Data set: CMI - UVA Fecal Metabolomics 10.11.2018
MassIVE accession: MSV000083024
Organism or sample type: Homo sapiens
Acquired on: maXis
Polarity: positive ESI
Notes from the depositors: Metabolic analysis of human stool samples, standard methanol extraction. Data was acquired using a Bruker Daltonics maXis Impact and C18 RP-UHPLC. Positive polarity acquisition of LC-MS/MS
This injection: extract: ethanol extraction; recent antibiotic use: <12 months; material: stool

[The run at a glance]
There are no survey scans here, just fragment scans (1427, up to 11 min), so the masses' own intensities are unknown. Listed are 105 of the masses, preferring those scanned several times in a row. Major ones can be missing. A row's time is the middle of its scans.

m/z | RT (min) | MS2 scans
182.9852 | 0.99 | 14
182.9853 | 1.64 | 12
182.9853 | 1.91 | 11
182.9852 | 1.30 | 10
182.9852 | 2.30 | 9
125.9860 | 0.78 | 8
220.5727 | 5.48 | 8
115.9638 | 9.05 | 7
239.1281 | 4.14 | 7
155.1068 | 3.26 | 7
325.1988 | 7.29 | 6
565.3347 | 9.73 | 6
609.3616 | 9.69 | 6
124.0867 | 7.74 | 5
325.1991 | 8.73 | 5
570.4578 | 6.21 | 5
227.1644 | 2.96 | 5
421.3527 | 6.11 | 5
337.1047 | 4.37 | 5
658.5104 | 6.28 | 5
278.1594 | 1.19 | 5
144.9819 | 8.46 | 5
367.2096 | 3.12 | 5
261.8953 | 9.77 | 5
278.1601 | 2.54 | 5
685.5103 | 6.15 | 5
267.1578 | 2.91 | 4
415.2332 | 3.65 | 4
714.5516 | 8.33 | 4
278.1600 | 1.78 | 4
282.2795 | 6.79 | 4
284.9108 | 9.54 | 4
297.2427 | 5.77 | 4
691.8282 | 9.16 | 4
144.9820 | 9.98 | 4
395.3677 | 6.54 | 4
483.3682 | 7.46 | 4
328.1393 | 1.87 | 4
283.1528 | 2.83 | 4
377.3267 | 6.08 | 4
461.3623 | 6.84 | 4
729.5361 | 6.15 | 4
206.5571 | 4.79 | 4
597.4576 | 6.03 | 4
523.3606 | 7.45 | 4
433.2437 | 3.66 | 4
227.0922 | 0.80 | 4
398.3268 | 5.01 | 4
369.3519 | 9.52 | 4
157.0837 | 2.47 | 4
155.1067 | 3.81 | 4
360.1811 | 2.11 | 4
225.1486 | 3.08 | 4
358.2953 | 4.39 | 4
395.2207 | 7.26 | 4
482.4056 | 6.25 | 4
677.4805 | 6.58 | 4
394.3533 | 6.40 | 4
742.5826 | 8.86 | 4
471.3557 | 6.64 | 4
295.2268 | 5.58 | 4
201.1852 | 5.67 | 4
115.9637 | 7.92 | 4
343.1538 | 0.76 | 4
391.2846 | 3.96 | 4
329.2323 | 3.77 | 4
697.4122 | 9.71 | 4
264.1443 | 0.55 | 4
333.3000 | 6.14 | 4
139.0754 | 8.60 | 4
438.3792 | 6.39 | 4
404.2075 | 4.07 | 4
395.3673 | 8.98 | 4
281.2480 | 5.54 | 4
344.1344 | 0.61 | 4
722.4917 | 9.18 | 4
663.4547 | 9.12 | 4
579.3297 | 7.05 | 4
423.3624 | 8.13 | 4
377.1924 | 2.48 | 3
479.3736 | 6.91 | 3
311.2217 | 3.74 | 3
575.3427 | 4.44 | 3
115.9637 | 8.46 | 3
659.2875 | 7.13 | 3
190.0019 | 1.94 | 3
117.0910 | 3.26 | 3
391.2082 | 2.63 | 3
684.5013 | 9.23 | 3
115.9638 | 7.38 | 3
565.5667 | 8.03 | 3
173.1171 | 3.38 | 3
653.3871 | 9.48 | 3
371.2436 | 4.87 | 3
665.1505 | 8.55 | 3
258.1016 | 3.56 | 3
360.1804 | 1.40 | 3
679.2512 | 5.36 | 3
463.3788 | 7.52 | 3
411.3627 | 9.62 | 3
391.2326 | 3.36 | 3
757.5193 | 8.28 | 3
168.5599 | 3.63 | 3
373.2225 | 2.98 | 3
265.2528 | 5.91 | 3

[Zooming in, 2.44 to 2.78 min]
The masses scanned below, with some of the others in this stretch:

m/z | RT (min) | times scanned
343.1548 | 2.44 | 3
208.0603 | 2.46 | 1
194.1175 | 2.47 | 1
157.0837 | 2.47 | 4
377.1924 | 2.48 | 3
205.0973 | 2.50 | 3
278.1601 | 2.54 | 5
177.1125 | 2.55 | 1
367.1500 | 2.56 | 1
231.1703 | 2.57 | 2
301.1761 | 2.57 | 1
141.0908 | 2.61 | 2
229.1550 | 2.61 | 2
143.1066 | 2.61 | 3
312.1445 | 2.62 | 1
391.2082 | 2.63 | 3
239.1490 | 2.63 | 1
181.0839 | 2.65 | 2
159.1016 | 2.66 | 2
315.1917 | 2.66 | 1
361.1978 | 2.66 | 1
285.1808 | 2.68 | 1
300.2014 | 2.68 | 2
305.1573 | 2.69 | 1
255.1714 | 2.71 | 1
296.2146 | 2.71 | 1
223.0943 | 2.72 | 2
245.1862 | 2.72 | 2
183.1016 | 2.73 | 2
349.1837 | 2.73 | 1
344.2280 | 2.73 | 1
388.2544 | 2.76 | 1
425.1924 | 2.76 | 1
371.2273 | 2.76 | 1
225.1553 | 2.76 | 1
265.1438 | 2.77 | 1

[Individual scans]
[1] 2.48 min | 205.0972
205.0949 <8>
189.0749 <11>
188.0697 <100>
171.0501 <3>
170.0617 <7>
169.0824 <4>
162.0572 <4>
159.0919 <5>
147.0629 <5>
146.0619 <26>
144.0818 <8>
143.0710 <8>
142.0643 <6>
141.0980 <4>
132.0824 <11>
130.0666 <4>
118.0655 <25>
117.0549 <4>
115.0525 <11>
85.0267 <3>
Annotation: Tentatively Tryptophan, NC(Cc1c[nH]c2ccccc12)C(=O)O (C11H12N2O2, [M+H]+). A better scan would help confirm this.
Annotated peaks:
  m/z 205.0949 C11H13N2O2+ (precursor)
  m/z 188.0697 C11H10NO2+ loss of NH3
  m/z 159.0919 C10H11N2+ loss of CH2O2
  m/z 142.0643 C10H8N+ loss of CH5NO2
  m/z 118.0655 C8H8N+ loss of C3H5NO2
Ranked candidates for C11H12N2O2 [M+H]+:
  Tryptophan, NC(Cc1c[nH]c2ccccc12)C(=O)O (58%)
  2-(1H-indol-3-ylmethylamino)acetic acid, O=C(O)CNCc1c[nH]c2ccccc12 (9%)
  not listed (33%)

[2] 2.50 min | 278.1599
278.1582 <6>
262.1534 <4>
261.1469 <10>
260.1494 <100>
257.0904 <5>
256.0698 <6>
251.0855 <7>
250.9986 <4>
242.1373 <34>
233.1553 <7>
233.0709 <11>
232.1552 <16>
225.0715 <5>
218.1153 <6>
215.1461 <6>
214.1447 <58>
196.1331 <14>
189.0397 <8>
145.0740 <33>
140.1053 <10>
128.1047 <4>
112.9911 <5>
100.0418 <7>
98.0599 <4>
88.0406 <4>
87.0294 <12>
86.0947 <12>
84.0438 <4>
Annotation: The ion is C12H24NO6+. A better scan would help confirm this.
Annotated peaks:
  m/z 278.1582 C12H24NO6+ (precursor)
  m/z 260.1494 C12H22NO5+ loss of H2O
  m/z 242.1373 C12H20NO4+ loss of 2 H2O
  m/z 196.1331 C11H18NO2+
  m/z 98.0599 C5H8NO+
  m/z 84.0438 C4H6NO+

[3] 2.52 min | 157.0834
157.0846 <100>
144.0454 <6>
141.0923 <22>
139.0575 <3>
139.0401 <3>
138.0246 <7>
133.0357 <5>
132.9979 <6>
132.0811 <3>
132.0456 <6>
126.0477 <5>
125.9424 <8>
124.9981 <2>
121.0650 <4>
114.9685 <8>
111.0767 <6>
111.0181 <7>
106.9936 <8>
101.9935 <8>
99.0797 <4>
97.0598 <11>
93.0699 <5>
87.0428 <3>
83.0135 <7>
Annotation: Ion formula probably C6H14NaO3+. This spectrum alone may not be enough to confirm it.

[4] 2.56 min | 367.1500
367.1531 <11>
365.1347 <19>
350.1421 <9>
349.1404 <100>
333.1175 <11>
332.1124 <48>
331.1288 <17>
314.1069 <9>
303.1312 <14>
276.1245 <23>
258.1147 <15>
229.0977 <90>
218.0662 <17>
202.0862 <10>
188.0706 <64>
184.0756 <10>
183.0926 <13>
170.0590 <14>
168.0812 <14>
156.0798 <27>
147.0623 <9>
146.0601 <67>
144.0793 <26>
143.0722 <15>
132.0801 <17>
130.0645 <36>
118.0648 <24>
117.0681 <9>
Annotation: Tentatively 1-beta-D-Glucopyranosyl-L-tryptophan, NC(Cc1cn(C2OC(CO)C(O)C(O)C2O)c2ccccc12)C(=O)O (C17H22N2O7, [M+H]+). Class: Nucleoside and nucleotide analogues.
Annotated peaks:
  m/z 367.1531 C17H23N2O7+ (precursor)
  m/z 332.1124 C17H18NO6+ loss of H2O + NH3
  m/z 331.1288 C17H19N2O5+ loss of 2 H2O
  m/z 303.1312 C13H21NO7+•
  m/z 229.0977 C13H13N2O2+
  m/z 218.0662 C8H12NO6+
  m/z 202.0862 C12H12NO2+
  m/z 188.0706 C11H10NO2+
  m/z 184.0756 C12H10NO+
  m/z 170.0590 C11H8NO+
  m/z 168.0812 C12H10N+
  m/z 156.0798 C11H10N+
  m/z 146.0601 C9H8NO+
  m/z 143.0722 C10H9N+•
  m/z 132.0801 C9H10N+
  m/z 130.0645 C9H8N+
  m/z 118.0648 C8H8N+
Ranked candidates for C17H22N2O7 [M+H]+:
  1-beta-D-Glucopyranosyl-L-tryptophan, NC(Cc1cn(C2OC(CO)C(O)C(O)C2O)c2ccccc12)C(=O)O (69%)
  Tryptophan 2-C-mannoside, NC(Cc1c(C2OC(CO)C(O)C(O)C2O)[nH]c2ccccc12)C(=O)O (9%)
  not listed (22%)

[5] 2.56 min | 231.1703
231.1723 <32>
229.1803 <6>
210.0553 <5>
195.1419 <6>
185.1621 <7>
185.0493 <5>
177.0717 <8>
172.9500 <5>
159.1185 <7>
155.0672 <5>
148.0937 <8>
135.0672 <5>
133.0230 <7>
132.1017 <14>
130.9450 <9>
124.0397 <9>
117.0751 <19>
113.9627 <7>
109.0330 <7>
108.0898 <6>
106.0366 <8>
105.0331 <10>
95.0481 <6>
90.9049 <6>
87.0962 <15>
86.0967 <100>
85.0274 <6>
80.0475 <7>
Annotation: Ion C11H23N2O3+, likely [M+H]+ of C11H22N2O3; structure open. Class: Carboxylic acids and derivatives.
Annotated peaks:
  m/z 231.1723 C11H23N2O3+ (precursor)
  m/z 132.1017 C6H14NO2+ loss of C5H9NO
  m/z 124.0397 C6H6NO2+
  m/z 105.0331 C7H5O+
  m/z 95.0481 C6H7O+
  m/z 86.0967 C5H12N+
  m/z 85.0274 C4H5O2+

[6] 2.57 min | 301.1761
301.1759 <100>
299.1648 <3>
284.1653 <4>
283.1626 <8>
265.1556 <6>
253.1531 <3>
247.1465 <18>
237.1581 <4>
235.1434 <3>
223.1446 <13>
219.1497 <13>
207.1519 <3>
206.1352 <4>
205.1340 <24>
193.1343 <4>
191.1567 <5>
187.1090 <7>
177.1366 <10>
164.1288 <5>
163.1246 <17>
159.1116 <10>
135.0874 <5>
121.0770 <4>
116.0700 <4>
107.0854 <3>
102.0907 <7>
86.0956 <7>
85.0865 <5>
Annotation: Ion formula probably C14H25N2O5+. This spectrum alone may not be enough to confirm it.

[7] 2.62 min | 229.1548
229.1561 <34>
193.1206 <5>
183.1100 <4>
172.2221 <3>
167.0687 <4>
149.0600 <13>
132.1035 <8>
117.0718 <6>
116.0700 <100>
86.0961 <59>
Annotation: Tentatively H-Ile-Pro-OH, CCC(C)C(N)C(=O)N1CCCC1C(=O)O or a related isomer (C11H20N2O3, [M+H]+).
Annotated peaks:
  m/z 229.1561 C11H21N2O3+ (precursor)
  m/z 116.0700 C5H10NO2+
  m/z 86.0961 C5H12N+
Ranked candidates for C11H20N2O3 [M+H]+:
  H-Ile-Pro-OH, CCC(C)C(N)C(=O)N1CCCC1C(=O)O (14%)
  Leucylproline, CC(C)CC(N)C(=O)N1CCCC1C(=O)O (9%)
  not listed (77%)

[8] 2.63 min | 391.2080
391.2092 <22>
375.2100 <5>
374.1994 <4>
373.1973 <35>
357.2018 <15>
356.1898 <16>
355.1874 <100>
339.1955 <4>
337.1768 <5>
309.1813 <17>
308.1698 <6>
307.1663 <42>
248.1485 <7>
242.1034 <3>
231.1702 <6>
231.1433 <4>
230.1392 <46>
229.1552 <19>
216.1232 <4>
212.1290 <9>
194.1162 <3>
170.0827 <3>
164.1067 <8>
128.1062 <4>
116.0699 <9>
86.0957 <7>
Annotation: Ion C17H31N2O8+, likely [M+H]+ of C17H30N2O8; structure open.

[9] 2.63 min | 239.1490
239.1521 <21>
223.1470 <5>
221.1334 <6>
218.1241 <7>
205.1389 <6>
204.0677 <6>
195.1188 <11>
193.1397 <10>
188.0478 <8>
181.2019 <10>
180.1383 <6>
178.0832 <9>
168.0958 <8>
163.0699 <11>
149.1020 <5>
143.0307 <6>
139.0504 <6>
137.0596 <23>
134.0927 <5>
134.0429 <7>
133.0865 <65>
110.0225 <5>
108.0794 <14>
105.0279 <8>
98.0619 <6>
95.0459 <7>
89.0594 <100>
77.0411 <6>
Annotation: Tentatively pentaethylene glycol, OCCOCCOCCOCCOCCO or a related isomer (C10H22O6, [M+H]+). Class: Organooxygen compounds.
Annotated peaks:
  m/z 137.0596 C8H9O2+
  m/z 133.0865 C6H13O3+
  m/z 89.0594 C4H9O2+
Ranked candidates for C10H22O6 [M+H]+:
  pentaethylene glycol, OCCOCCOCCOCCOCCO (43%)
  not listed (57%)

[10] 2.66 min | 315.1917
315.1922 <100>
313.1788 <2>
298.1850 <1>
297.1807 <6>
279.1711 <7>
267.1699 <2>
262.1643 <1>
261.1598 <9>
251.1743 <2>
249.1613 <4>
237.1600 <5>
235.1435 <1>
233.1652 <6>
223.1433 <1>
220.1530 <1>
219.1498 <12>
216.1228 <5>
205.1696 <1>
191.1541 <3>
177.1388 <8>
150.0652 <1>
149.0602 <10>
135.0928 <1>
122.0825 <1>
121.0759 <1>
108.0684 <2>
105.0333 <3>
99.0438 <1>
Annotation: Ion formula probably C15H27N2O5+. This spectrum alone may not be enough to confirm it.
Annotated peaks:
  m/z 315.1922 C15H27N2O5+ (precursor)
  m/z 297.1807 C15H25N2O4+ loss of H2O
  m/z 267.1699 C14H23N2O3+ loss of CH4O2
  m/z 261.1598 C15H21N2O2+ loss of 3 H2O
  m/z 251.1743 C14H23N2O2+ loss of CH2O2 + H2O
  m/z 237.1600 C13H21N2O2+ loss of C2H6O3
  m/z 235.1435 C13H19N2O2+
  m/z 233.1652 C14H21N2O+
  m/z 223.1433 C12H19N2O2+ loss of C3H8O3
  m/z 219.1498 C13H19N2O+
  m/z 216.1228 C10H18NO4+ loss of C5H9NO
  m/z 205.1696 C13H21N2+
  m/z 191.1541 C12H19N2+
  m/z 177.1388 C11H17N2+
  m/z 149.0602 C9H9O2+
  m/z 121.0759 C7H9N2+
  m/z 108.0684 C6H8N2+•
  m/z 105.0333 C7H5O+
  m/z 99.0438 C5H7O2+

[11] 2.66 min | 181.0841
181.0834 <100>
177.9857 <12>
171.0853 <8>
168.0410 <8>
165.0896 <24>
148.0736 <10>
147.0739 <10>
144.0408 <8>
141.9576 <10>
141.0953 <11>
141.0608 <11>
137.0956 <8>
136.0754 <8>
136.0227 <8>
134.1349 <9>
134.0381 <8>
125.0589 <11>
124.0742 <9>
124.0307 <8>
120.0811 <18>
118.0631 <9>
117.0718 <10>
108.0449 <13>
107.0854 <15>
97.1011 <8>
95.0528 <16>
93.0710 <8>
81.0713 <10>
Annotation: Low-mass fragments fit 137.0956 C9H13O+, 136.0754 C8H10NO+, 107.0854 C8H11+, 97.1011 C7H13+.

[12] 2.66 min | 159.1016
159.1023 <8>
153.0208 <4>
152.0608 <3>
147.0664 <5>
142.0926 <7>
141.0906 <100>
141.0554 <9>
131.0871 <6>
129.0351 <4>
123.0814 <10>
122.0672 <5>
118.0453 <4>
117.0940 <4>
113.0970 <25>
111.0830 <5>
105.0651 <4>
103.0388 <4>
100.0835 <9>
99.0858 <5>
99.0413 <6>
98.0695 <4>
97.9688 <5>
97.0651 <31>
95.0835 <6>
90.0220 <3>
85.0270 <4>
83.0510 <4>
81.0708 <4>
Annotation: Ion C8H15O3+, likely [M+H]+ of C8H14O3; structure open. A better scan would help confirm this.
Annotated peaks:
  m/z 159.1023 C8H15O3+ (precursor)
  m/z 141.0906 C8H13O2+ loss of H2O
  m/z 103.0388 C4H7O3+ loss of C4H8
  m/z 97.0651 C6H9O+ loss of C2H6O2

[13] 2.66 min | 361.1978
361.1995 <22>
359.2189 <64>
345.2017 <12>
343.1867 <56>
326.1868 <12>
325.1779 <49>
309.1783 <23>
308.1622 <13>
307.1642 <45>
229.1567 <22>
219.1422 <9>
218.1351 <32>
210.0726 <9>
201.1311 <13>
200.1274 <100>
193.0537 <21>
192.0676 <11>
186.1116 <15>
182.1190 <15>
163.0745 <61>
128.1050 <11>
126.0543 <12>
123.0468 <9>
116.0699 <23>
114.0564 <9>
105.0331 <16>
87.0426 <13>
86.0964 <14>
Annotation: Ion C16H29N2O7+, likely [M+H]+ of C16H28N2O7; structure open.
Annotated peaks:
  m/z 361.1995 C16H29N2O7+ (precursor)
  m/z 343.1867 C16H27N2O6+ loss of H2O
  m/z 307.1642 C16H23N2O4+ loss of 3 H2O
  m/z 200.1274 C10H18NO3+
  m/z 192.0676 C13H8N2+•
  m/z 186.1116 C9H16NO3+
  m/z 163.0745 C10H11O2+
  m/z 126.0543 C6H8NO2+
  m/z 116.0699 C5H10NO2+
  m/z 105.0331 C7H5O+
  m/z 86.0964 C5H12N+

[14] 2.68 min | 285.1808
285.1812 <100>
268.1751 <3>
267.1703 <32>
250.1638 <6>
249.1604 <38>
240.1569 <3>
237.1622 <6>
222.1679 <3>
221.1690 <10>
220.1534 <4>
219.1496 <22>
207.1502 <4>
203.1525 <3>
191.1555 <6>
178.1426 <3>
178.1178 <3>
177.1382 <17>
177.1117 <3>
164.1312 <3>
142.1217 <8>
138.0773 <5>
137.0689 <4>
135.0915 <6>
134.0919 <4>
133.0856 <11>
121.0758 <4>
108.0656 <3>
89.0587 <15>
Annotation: Ion C14H25N2O4+, likely [M+H]+ of C14H24N2O4; structure open.
Annotated peaks:
  m/z 285.1812 C14H25N2O4+ (precursor)
  m/z 267.1703 C14H23N2O3+ loss of H2O
  m/z 219.1496 C13H19N2O+
  m/z 177.1382 C11H17N2+
  m/z 142.1217 C8H16NO+
  m/z 135.0915 C8H11N2+
  m/z 121.0758 C7H9N2+
  m/z 108.0656 C3H10NO3+

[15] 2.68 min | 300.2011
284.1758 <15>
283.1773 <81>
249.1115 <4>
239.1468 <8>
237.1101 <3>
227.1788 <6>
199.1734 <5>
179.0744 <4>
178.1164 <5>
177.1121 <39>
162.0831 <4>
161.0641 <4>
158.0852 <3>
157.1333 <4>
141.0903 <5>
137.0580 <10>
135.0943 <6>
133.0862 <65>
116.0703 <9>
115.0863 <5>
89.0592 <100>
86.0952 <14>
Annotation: Tentatively Hexaethylene glycol, OCCOCCOCCOCCOCCOCCO (C12H26O7, [M+NH4]+). A better scan would help confirm this.
Annotated peaks:
  m/z 141.0903 C8H13O2+
  m/z 133.0862 C6H13O3+
  m/z 89.0592 C4H9O2+
Ranked candidates for C12H26O7 [M+NH4]+:
  Hexaethylene glycol, OCCOCCOCCOCCOCCOCCO (54%)
  not listed (46%)

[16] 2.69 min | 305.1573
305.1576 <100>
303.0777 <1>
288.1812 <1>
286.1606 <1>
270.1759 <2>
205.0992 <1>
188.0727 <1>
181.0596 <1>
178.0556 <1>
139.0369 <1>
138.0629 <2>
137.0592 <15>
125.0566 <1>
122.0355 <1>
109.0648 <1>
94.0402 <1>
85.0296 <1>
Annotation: Comes out with scan 15, and the two masses fit one molecule, C12H26O7, as [M+NH4]+ there and [M+Na]+ here. [M+Na]+ of C12H26O7, probably Hexaethylene glycol, OCCOCCOCCOCCOCCOCCO. Class: Organooxygen compounds. Another ion of the same compound would help confirm this.
Annotated peaks:
  m/z 305.1576 C12H26NaO7+ (precursor)
  m/z 137.0592 C8H9O2+
  m/z 125.0566 C5H10NaO2+
  m/z 109.0648 C7H9O+

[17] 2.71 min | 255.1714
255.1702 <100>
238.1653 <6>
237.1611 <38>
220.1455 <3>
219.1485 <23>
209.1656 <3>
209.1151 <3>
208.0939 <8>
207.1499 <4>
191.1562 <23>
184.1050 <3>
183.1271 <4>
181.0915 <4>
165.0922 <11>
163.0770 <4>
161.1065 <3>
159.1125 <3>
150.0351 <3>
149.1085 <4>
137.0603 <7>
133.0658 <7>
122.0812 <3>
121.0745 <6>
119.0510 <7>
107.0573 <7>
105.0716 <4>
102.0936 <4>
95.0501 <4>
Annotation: Losses from the precursor: H2O to 237.1611. Low-mass fragments fit 159.1125 C7H15N2O2+, 122.0812 C4H12NO3+.

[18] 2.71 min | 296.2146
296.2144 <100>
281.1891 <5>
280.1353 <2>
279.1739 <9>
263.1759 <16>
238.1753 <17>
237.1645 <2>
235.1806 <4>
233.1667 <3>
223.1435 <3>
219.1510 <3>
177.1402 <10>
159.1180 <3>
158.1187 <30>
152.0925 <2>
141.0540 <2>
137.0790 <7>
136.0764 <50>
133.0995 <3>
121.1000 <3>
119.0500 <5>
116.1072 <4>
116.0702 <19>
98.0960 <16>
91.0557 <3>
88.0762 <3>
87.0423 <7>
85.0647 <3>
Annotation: Low-mass fragments fit 98.0960 C6H12N+, 85.0647 C5H9O+.

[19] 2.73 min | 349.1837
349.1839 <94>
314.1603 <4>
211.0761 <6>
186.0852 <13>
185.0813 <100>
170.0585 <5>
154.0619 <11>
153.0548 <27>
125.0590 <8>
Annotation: [M+Na]+ of C14H30O8, probably heptaethylene glycol, OCCOCCOCCOCCOCCOCCOCCO. Class: Organooxygen compounds. Another ion of the same compound would help confirm this.
Annotated peaks:
  m/z 349.1839 C14H30NaO8+ (precursor)
  m/z 185.0813 C9H13O4+
  m/z 154.0619 C8H10O3+•
  m/z 153.0548 C8H9O3+
  m/z 125.0590 C7H9O2+

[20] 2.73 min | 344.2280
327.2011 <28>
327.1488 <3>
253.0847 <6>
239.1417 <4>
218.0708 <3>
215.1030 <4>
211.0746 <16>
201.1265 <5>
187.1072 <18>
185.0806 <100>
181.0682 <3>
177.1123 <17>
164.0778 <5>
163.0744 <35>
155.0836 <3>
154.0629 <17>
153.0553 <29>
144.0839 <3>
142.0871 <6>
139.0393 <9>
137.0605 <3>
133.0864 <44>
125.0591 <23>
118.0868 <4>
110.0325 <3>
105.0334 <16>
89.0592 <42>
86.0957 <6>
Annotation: Elutes with scan 19, and together they fit one molecule, C14H30O8, as [M+Na]+ there and [M+NH4]+ here. [M+NH4]+ of C14H30O8, probably heptaethylene glycol, OCCOCCOCCOCCOCCOCCOCCO.
Annotated peaks:
  m/z 327.2011 C14H31O8+ loss of NH3
  m/z 185.0806 C9H13O4+
  m/z 177.1123 C8H17O4+
  m/z 163.0744 C10H11O2+
  m/z 154.0629 C8H10O3+•
  m/z 153.0553 C8H9O3+
  m/z 139.0393 C7H7O3+
  m/z 133.0864 C6H13O3+
  m/z 125.0591 C7H9O2+
  m/z 105.0334 C7H5O+
  m/z 89.0592 C4H9O2+
Ranked candidates for C14H30O8 [M+NH4]+:
  heptaethylene glycol, OCCOCCOCCOCCOCCOCCOCCO (83%)
  not listed (17%)

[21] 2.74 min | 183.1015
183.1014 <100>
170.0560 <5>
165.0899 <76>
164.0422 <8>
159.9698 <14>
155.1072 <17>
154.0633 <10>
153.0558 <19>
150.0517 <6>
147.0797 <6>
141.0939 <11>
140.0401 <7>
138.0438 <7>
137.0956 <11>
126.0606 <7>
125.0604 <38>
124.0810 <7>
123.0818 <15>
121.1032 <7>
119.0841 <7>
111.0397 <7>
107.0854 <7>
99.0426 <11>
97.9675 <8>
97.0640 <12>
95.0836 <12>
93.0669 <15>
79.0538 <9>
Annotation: Ion C10H15O3+, likely [M+H]+ of C10H14O3; structure open. A better scan would help confirm this.
Annotated peaks:
  m/z 183.1014 C10H15O3+ (precursor)
  m/z 165.0899 C10H13O2+ loss of H2O
  m/z 155.1072 C9H15O2+ loss of CO
  m/z 147.0797 C10H11O+ loss of 2 H2O
  m/z 137.0956 C9H13O+ loss of CH2O2
  m/z 125.0604 C7H9O2+ loss of C3H6O
  m/z 107.0854 C8H11+ loss of C2H4O3
  m/z 97.0640 C6H9O+ loss of C4H6O2
  m/z 79.0538 C6H7+

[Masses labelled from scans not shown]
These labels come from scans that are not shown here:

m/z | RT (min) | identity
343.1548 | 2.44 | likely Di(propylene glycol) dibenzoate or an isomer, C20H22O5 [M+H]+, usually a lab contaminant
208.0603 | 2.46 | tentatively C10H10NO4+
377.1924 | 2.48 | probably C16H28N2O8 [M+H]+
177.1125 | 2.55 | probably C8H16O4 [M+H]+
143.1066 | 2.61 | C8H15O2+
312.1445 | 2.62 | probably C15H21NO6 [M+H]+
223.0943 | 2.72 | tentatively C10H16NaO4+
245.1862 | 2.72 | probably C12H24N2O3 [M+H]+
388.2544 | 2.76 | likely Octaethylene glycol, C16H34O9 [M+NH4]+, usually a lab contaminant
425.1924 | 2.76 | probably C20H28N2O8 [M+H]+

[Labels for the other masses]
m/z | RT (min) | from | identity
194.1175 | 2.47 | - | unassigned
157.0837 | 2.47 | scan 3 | tentatively C6H14NaO3+
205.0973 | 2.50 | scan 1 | tentatively Tryptophan, C11H12N2O2 [M+H]+
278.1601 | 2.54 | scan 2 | probably C12H24NO6+
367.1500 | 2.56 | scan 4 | tentatively 1-beta-D-Glucopyranosyl-L-tryptophan, C17H22N2O7 [M+H]+
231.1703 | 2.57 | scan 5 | probably C11H22N2O3 [M+H]+
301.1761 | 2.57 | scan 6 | tentatively C14H25N2O5+
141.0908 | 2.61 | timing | probably [M+H-H2O]+ of the molecule that gives 159.1016 (C8H14O3)
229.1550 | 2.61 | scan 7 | tentatively H-Ile-Pro-OH or an isomer, C11H20N2O3 [M+H]+
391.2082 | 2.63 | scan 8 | probably C17H30N2O8 [M+H]+
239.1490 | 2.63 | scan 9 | tentatively pentaethylene glycol or an isomer, C10H22O6 [M+H]+, usually a lab contaminant
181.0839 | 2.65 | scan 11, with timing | probably [M+Na]+ of the molecule that gives 159.1016 (C8H14O3)
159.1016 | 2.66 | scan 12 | probably C8H14O3 [M+H]+
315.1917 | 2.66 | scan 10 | tentatively C15H27N2O5+
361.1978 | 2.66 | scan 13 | probably C16H28N2O7 [M+H]+
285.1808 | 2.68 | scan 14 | probably C14H24N2O4 [M+H]+
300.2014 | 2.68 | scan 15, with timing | probably [M+NH4]+ of the molecule that gives 305.1573 (likely Hexaethylene glycol), usually a lab contaminant
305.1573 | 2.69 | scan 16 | likely Hexaethylene glycol, C12H26O7 [M+Na]+, usually a lab contaminant
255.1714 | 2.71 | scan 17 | unassigned
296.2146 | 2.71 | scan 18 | unassigned
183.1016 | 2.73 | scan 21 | probably C10H14O3 [M+H]+
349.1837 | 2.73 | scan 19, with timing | probably [M+Na]+ of the molecule that gives 344.2280 (likely heptaethylene glycol), usually a lab contaminant
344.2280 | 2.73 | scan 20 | likely heptaethylene glycol, C14H30O8 [M+NH4]+, usually a lab contaminant
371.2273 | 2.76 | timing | probably [M+H]+ of the molecule that gives 388.2544 (likely Octaethylene glycol), usually a lab contaminant
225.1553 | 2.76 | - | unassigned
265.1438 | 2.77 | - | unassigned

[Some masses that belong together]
- At 2.66 min, 3 masses probably come from one molecule, C8H14O3: 159.1016 [M+H]+, 181.0839 [M+Na]+ and 141.0908 [M+H-H2O]+.
- At 2.69 min, 2 masses probably come from one molecule, likely Hexaethylene glycol (C12H26O7), usually a lab contaminant: 305.1573 [M+Na]+ and 300.2014 [M+NH4]+.
- At 2.73 min, 2 masses probably come from one molecule, likely heptaethylene glycol (C14H30O8), usually a lab contaminant: 344.2280 [M+NH4]+ and 349.1837 [M+Na]+.
- At 2.76 min, 2 masses probably come from one molecule, likely Octaethylene glycol (C16H34O9), usually a lab contaminant: 388.2544 [M+NH4]+ and 371.2273 [M+H]+.